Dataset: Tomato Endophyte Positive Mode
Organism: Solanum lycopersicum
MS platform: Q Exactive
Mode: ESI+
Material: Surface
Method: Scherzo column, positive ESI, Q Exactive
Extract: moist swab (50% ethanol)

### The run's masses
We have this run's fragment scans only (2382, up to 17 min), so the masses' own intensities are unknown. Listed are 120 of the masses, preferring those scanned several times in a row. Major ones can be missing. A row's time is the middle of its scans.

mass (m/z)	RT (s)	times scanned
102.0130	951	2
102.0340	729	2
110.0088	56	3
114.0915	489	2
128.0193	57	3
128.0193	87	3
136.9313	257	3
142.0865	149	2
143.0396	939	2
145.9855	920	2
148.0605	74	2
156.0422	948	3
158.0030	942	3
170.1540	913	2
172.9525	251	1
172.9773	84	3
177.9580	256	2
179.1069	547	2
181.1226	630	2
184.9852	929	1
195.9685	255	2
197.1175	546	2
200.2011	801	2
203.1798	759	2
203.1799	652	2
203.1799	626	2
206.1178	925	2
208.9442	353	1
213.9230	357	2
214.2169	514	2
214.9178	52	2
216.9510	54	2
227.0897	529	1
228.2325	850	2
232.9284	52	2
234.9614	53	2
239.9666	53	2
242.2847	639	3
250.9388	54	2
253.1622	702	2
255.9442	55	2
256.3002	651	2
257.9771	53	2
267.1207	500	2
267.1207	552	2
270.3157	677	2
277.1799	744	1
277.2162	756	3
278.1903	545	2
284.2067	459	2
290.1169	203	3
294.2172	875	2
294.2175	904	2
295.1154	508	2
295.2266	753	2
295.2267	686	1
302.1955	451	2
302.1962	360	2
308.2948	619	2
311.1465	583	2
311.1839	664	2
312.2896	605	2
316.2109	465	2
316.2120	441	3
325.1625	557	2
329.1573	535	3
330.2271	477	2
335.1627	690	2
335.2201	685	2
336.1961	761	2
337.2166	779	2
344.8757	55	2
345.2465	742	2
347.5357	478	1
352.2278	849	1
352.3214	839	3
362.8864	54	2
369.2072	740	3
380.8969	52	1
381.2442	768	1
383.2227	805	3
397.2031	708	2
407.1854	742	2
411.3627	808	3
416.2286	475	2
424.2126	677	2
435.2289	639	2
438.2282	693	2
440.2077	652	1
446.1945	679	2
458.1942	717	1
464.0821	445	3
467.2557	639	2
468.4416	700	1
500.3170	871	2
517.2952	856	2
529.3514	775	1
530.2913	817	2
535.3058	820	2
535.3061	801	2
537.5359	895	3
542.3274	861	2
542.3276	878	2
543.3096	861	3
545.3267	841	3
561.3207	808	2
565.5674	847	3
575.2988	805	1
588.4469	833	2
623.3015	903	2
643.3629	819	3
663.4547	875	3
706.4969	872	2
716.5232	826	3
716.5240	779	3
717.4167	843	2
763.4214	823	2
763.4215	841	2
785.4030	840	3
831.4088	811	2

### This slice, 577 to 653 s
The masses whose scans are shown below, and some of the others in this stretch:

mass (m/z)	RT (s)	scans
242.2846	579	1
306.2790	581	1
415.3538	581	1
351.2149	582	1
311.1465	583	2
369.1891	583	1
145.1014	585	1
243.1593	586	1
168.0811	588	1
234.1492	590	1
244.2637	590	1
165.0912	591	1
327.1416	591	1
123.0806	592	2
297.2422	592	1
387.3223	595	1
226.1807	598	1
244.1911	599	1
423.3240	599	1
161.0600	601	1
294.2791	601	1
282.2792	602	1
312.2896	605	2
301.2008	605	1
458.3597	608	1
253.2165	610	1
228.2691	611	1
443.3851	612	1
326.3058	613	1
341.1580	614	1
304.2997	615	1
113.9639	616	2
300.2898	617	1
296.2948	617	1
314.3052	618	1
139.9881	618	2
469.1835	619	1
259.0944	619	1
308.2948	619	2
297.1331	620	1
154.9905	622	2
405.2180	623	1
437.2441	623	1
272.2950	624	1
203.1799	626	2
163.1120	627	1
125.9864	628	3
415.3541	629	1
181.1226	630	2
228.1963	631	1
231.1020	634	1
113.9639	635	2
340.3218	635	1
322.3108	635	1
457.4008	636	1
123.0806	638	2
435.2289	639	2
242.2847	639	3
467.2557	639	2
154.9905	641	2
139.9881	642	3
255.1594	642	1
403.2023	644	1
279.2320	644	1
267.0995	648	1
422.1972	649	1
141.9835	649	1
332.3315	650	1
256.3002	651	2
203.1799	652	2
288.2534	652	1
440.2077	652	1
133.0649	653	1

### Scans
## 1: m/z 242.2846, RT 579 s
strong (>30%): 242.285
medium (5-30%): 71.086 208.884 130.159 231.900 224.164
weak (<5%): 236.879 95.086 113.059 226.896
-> Ion formula C16H36N+; adduct and structure open.

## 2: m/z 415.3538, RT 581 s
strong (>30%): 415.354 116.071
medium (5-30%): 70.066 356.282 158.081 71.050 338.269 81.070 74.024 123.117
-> Losses from the precursor: C3H9N to 356.282. Formula candidates: C23H47N2O4+, score 0.71. Top candidate: [M+H]+ of C23H46N2O4. If C23H47N2O4+: fragments: 356.282 C20H38NO4+, 338.269 C20H36NO3+, 158.081 C7H12NO3+, 123.117 C9H15+, 116.071 C5H10NO2+, 81.070 C6H9+, 74.024 C2H4NO2+, 71.050 C4H7O+, 70.066 C4H8N+.

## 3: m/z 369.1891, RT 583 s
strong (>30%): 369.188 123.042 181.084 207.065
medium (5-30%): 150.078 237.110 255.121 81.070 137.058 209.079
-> Likely formula C17H30O7 ([M+Na]+, ion C17H30NaO7+). This scan alone may not settle the call. (p = 0.74).
Annotated peaks:
  81.070: C6H9+
  123.042: C5H8NaO2+
  137.058: C6H10NaO2+
  181.084: C8H14NaO3+
  209.079: C9H14NaO4+
  237.110: C11H18NaO4+
  255.121: C11H20NaO5+
  369.188: precursor

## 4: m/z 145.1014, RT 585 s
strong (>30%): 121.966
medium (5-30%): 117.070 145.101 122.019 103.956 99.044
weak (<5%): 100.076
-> Best ion formula, uncertain: C11H13+. May be an in-source fragment. Some main peaks are unassigned, so the spectrum may be mixed.

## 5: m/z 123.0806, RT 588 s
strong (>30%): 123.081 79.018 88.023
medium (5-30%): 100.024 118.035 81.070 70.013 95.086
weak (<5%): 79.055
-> Likely formula C8H10O ([M+H]+, ion C8H11O+).

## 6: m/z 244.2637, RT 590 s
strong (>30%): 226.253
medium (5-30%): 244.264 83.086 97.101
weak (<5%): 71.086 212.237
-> Tentatively the lipid SPB 15:0;O (C15H33NO, [M+H]+). (p = 0.59).
Annotated peaks:
  83.086: C6H11+
  97.101: C7H13+
  226.253: C15H32N+ loss of H2O
  244.264: precursor

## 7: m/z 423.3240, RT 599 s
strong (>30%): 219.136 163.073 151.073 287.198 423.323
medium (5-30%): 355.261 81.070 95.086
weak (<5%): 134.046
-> Losses from the precursor: C5H8 to 355.261. Fragments with one fitting formula: 95.086 C7H11+, 81.070 C6H9+.

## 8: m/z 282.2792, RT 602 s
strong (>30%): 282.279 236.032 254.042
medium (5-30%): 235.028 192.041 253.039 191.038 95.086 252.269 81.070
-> Ion formula C18H36NO+; adduct and structure open.

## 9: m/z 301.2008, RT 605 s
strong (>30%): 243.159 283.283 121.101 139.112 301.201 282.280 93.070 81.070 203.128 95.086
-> Fragments with one fitting formula: 121.101 C9H13+, 95.086 C7H11+, 93.070 C7H9+, 81.070 C6H9+.

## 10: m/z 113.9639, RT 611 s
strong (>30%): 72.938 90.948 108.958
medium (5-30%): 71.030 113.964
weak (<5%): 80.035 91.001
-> Likely iron adduct ion: FeC2H4NO+. (p = 0.97)

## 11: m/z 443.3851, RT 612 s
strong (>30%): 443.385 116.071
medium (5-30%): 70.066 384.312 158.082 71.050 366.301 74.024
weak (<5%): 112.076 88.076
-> Losses from the precursor: C3H9N to 384.312. Formula candidates: C25H51N2O4+, score 0.54. Top candidate: [M+H]+ of C25H50N2O4. If C25H51N2O4+: assigned product ions: 384.312 C22H42NO4+, 366.301 C22H40NO3+, 158.082 C7H12NO3+, 116.071 C5H10NO2+, 112.076 C6H10NO+, 88.076 C4H10NO+, 74.024 C2H4NO2+, 71.050 C4H7O+, 70.066 C4H8N+.

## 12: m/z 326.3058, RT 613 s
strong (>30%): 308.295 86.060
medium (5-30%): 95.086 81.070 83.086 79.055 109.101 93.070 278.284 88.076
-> Tentatively the lipid SPB 20:2;O2 (C20H39NO2, [M+H]+). (p = 0.76).
Annotated peaks:
  79.055: C6H7+
  81.070: C6H9+
  83.086: C6H11+
  86.060: C4H8NO+
  88.076: C4H10NO+
  93.070: C7H9+
  95.086: C7H11+
  109.101: C8H13+
  278.284: C19H36N+ loss of CH4O2
  308.295: C20H38NO+ loss of H2O

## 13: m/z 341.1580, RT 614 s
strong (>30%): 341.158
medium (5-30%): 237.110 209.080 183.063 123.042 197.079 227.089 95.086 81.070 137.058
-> Best ion formula, uncertain: C15H26NaO7+. (p = 0.53).
Annotated peaks:
  81.070: C6H9+
  95.086: C7H11+
  123.042: C5H8NaO2+
  137.058: C6H10NaO2+
  183.063: C7H12NaO4+
  197.079: C8H14NaO4+
  209.080: C9H14NaO4+
  227.089: C9H16NaO5+
  237.110: C11H18NaO4+
  341.158: precursor

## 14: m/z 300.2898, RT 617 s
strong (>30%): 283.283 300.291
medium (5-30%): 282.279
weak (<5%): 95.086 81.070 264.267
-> Likely formula C18H37NO2 ([M+H]+, ion C18H38NO2+). Some main peaks are unassigned, so the spectrum may be mixed.

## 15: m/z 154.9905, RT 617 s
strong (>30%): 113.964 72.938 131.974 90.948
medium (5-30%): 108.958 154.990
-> Likely inorganic or metal-containing ion. (p = 0.80)

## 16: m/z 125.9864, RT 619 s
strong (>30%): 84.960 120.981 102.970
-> Likely calcium adduct ion: CaC3H4NO2+. (p = 0.65)

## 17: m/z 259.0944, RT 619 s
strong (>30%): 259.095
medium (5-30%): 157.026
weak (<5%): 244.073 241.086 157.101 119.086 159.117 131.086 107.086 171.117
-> Likely formula C13H16O4 ([M+Na]+, ion C13H16NaO4+). (p = 0.74).
Annotated peaks:
  107.086: C8H11+
  119.086: C9H11+
  131.086: C10H11+
  157.026: C8H6NaO2+
  157.101: C12H13+
  244.073: C12H13NaO4+•
  259.095: precursor

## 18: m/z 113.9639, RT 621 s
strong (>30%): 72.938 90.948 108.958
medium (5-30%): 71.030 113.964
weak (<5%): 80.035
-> Likely iron adduct ion: FeC2H4NO+. (p = 0.97)

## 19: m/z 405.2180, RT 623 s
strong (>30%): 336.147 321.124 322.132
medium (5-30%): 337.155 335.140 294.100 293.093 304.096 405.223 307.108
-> Best ion formula, uncertain: C25H29N2O3+. (p = 0.58).
Annotated peaks:
  293.093: C17H13N2O3+
  294.100: C17H14N2O3+•
  304.096: C19H14NO3+
  307.108: C18H15N2O3+ loss of C7H14
  321.124: C19H17N2O3+ loss of C6H12
  322.132: C19H18N2O3+•
  335.140: C20H19N2O3+ loss of C5H10
  336.147: C20H20N2O3+•
  337.155: C20H21N2O3+ loss of C5H8
  405.223: precursor

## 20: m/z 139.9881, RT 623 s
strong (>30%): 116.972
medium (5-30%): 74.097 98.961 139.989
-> Likely inorganic or metal-containing ion. (p = 0.80)

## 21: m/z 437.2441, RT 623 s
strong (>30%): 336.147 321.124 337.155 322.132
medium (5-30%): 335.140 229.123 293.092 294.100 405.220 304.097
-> Likely formula C26H32N2O4 ([M+H]+, ion C26H33N2O4+). (p = 0.83).
Annotated peaks:
  229.123: C15H17O2+
  293.092: C17H13N2O3+
  294.100: C17H14N2O3+•
  321.124: C19H17N2O3+
  322.132: C19H18N2O3+•
  335.140: C20H19N2O3+
  336.147: C20H20N2O3+•
  337.155: C20H21N2O3+
  405.220: C25H29N2O3+ loss of CH4O

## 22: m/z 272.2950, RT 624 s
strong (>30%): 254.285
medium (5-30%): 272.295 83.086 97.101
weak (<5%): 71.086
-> Tentatively the lipid SPB 17:0;O (C17H37NO, [M+H]+). (p = 0.78).
Annotated peaks:
  83.086: C6H11+
  97.101: C7H13+
  254.285: C17H36N+ loss of H2O
  272.295: precursor

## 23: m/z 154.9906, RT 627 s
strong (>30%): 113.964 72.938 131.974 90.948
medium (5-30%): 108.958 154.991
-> Likely inorganic or metal-containing ion. (p = 0.80)

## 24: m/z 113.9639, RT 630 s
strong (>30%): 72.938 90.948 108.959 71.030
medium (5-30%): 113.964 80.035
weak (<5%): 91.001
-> Likely iron adduct ion: FeC2H4NO+. (p = 0.97)

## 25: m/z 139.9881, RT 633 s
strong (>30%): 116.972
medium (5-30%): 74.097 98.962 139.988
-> Likely inorganic or metal-containing ion. (p = 0.80)

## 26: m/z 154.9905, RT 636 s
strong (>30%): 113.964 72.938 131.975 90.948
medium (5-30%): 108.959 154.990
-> Likely inorganic or metal-containing ion. (p = 0.80)

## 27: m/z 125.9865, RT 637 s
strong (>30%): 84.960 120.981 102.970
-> Likely calcium adduct ion: CaC3H4NO2+. (p = 0.65)

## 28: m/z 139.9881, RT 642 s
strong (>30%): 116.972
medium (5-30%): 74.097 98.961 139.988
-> Likely inorganic or metal-containing ion. (p = 0.80)

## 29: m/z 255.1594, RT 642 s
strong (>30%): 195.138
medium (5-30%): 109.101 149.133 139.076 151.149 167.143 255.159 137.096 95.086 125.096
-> Ion formula C14H23O4+; adduct and structure open. (p = 0.99).
Annotated peaks:
  95.086: C7H11+
  109.101: C8H13+
  125.096: C8H13O+
  137.096: C9H13O+
  139.076: C8H11O2+
  149.133: C11H17+
  151.149: C11H19+
  167.143: C11H19O+ loss of C3H4O3
  195.138: C12H19O2+ loss of C2H4O2
  255.159: precursor

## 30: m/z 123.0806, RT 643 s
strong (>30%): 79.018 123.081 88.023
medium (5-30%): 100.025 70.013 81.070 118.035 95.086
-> Likely formula C8H10O ([M+H]+, ion C8H11O+). (p = 0.96).
Annotated peaks:
  79.018: C5H3O+ loss of C3H8
  81.070: C6H9+ loss of C2H2O
  95.086: C7H11+ loss of CO
  123.081: precursor

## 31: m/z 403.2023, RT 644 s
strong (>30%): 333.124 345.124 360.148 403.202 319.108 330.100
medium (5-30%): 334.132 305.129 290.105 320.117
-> Likely iron adduct ion: FeC18H37NO5+. (p = 0.84)

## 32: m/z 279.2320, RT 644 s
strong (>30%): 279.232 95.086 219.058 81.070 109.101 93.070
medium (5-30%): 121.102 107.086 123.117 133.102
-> Ion formula C18H31O2+; adduct and structure open. (p = 1.00).
Annotated peaks:
  81.070: C6H9+
  93.070: C7H9+
  95.086: C7H11+
  107.086: C8H11+
  109.101: C8H13+
  121.102: C9H13+
  123.117: C9H15+
  133.102: C10H13+
  279.232: precursor

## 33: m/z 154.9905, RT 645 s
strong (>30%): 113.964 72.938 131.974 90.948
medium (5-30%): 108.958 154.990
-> Likely inorganic or metal-containing ion. (p = 0.80)

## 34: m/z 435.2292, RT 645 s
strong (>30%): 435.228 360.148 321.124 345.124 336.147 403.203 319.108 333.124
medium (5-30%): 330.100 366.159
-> Losses from the precursor: CH4O to 403.203. Formula candidates: C26H31N2O4+, score 0.16.

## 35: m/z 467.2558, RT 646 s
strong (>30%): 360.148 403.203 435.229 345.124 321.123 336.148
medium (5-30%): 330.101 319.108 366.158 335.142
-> Losses from the precursor: CH4O to 435.229.

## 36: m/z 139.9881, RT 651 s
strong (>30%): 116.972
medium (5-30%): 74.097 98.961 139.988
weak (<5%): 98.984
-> Likely inorganic or metal-containing ion. (p = 0.80)

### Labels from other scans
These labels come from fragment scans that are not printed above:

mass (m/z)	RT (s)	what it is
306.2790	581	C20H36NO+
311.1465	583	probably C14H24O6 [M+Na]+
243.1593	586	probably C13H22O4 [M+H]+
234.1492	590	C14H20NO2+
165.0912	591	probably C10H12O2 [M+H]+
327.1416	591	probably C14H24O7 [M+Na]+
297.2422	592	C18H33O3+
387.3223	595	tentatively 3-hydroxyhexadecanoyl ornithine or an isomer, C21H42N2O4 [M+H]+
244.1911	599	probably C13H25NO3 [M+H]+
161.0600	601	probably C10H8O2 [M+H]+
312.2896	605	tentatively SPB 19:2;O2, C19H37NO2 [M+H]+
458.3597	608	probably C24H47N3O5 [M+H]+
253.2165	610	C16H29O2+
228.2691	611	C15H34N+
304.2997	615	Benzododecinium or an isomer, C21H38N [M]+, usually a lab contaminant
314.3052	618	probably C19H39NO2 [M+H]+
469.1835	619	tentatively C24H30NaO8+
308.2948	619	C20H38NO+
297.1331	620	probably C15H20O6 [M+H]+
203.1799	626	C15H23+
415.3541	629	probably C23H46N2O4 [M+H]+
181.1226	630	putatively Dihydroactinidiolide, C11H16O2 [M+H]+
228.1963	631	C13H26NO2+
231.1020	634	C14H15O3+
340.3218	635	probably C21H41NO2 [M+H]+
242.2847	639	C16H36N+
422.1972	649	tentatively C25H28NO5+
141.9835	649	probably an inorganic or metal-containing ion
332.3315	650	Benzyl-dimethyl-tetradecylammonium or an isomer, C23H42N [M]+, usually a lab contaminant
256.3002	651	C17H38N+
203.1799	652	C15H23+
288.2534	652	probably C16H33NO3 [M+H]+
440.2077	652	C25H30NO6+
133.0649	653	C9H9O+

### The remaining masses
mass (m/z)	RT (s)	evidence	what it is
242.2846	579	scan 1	probably C16H36N+
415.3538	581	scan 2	unknown
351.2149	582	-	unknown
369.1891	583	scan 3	probably C17H30O7 [M+Na]+
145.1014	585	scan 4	tentatively C11H13+ (the spectrum may be mixed)
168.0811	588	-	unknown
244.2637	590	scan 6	tentatively SPB 15:0;O, C15H33NO [M+H]+
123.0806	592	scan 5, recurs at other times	probably C8H10O [M+H]+ (perhaps background, or a peak's tail)
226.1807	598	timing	probably [M+H-H2O]+ of the molecule that gives 244.1911 (C13H25NO3)
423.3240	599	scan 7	unknown
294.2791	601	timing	probably [M+H-H2O]+ of the molecule that gives 312.2896 (tentatively SPB 19:2;O2)
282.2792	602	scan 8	probably C18H36NO+
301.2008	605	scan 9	unknown
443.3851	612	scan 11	unknown
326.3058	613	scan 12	tentatively SPB 20:2;O2, C20H39NO2 [M+H]+
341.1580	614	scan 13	tentatively C15H26NaO7+
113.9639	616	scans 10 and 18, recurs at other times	probably an iron adduct ion (perhaps background, or a peak's tail)
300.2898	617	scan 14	probably C18H37NO2 [M+H]+ (the spectrum may be mixed)
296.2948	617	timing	probably [M+H-H2O]+ of the molecule that gives 314.3052 (C19H39NO2)
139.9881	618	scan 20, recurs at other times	probably an inorganic or metal-containing ion (perhaps background, or a peak's tail)
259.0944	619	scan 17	probably C13H16O4 [M+Na]+
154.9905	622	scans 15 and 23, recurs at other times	probably an inorganic or metal-containing ion (perhaps background, or a peak's tail)
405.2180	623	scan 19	tentatively C25H29N2O3+
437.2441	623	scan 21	probably C26H32N2O4 [M+H]+
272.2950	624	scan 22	tentatively SPB 17:0;O, C17H37NO [M+H]+
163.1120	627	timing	probably [M+H-H2O]+ of the molecule that gives 181.1226 (putatively Dihydroactinidiolide)
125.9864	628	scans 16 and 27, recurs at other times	probably a calcium adduct ion (perhaps background, or a peak's tail)
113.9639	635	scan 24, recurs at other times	probably an iron adduct ion (perhaps background, or a peak's tail)
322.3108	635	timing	probably [M+H-H2O]+ of the molecule that gives 340.3218 (C21H41NO2)
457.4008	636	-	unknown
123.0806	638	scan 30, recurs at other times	probably C8H10O [M+H]+ (perhaps background, or a peak's tail)
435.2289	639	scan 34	unknown
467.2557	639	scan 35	unknown
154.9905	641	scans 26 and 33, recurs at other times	probably an inorganic or metal-containing ion (perhaps background, or a peak's tail)
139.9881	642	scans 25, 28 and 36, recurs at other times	probably an inorganic or metal-containing ion (perhaps background, or a peak's tail)
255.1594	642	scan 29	C14H23O4+
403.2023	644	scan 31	probably an iron adduct ion
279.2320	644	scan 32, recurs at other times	C18H31O2+ (perhaps background, or a peak's tail)
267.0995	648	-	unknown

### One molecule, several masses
- At 599 s, 2 masses probably come from one molecule, C13H25NO3: 244.1911 [M+H]+ and 226.1807 [M+H-H2O]+.
- At 605 s, 2 masses probably come from one molecule, tentatively SPB 19:2;O2 (C19H37NO2): 312.2896 [M+H]+ and 294.2791 [M+H-H2O]+.
- At 618 s, 2 masses probably come from one molecule, C19H39NO2: 314.3052 [M+H]+ and 296.2948 [M+H-H2O]+.
- At 630 s, 2 masses probably come from one molecule, putatively Dihydroactinidiolide (C11H16O2): 181.1226 [M+H]+ and 163.1120 [M+H-H2O]+.
- At 635 s, 2 masses probably come from one molecule, C21H41NO2: 340.3218 [M+H]+ and 322.3108 [M+H-H2O]+.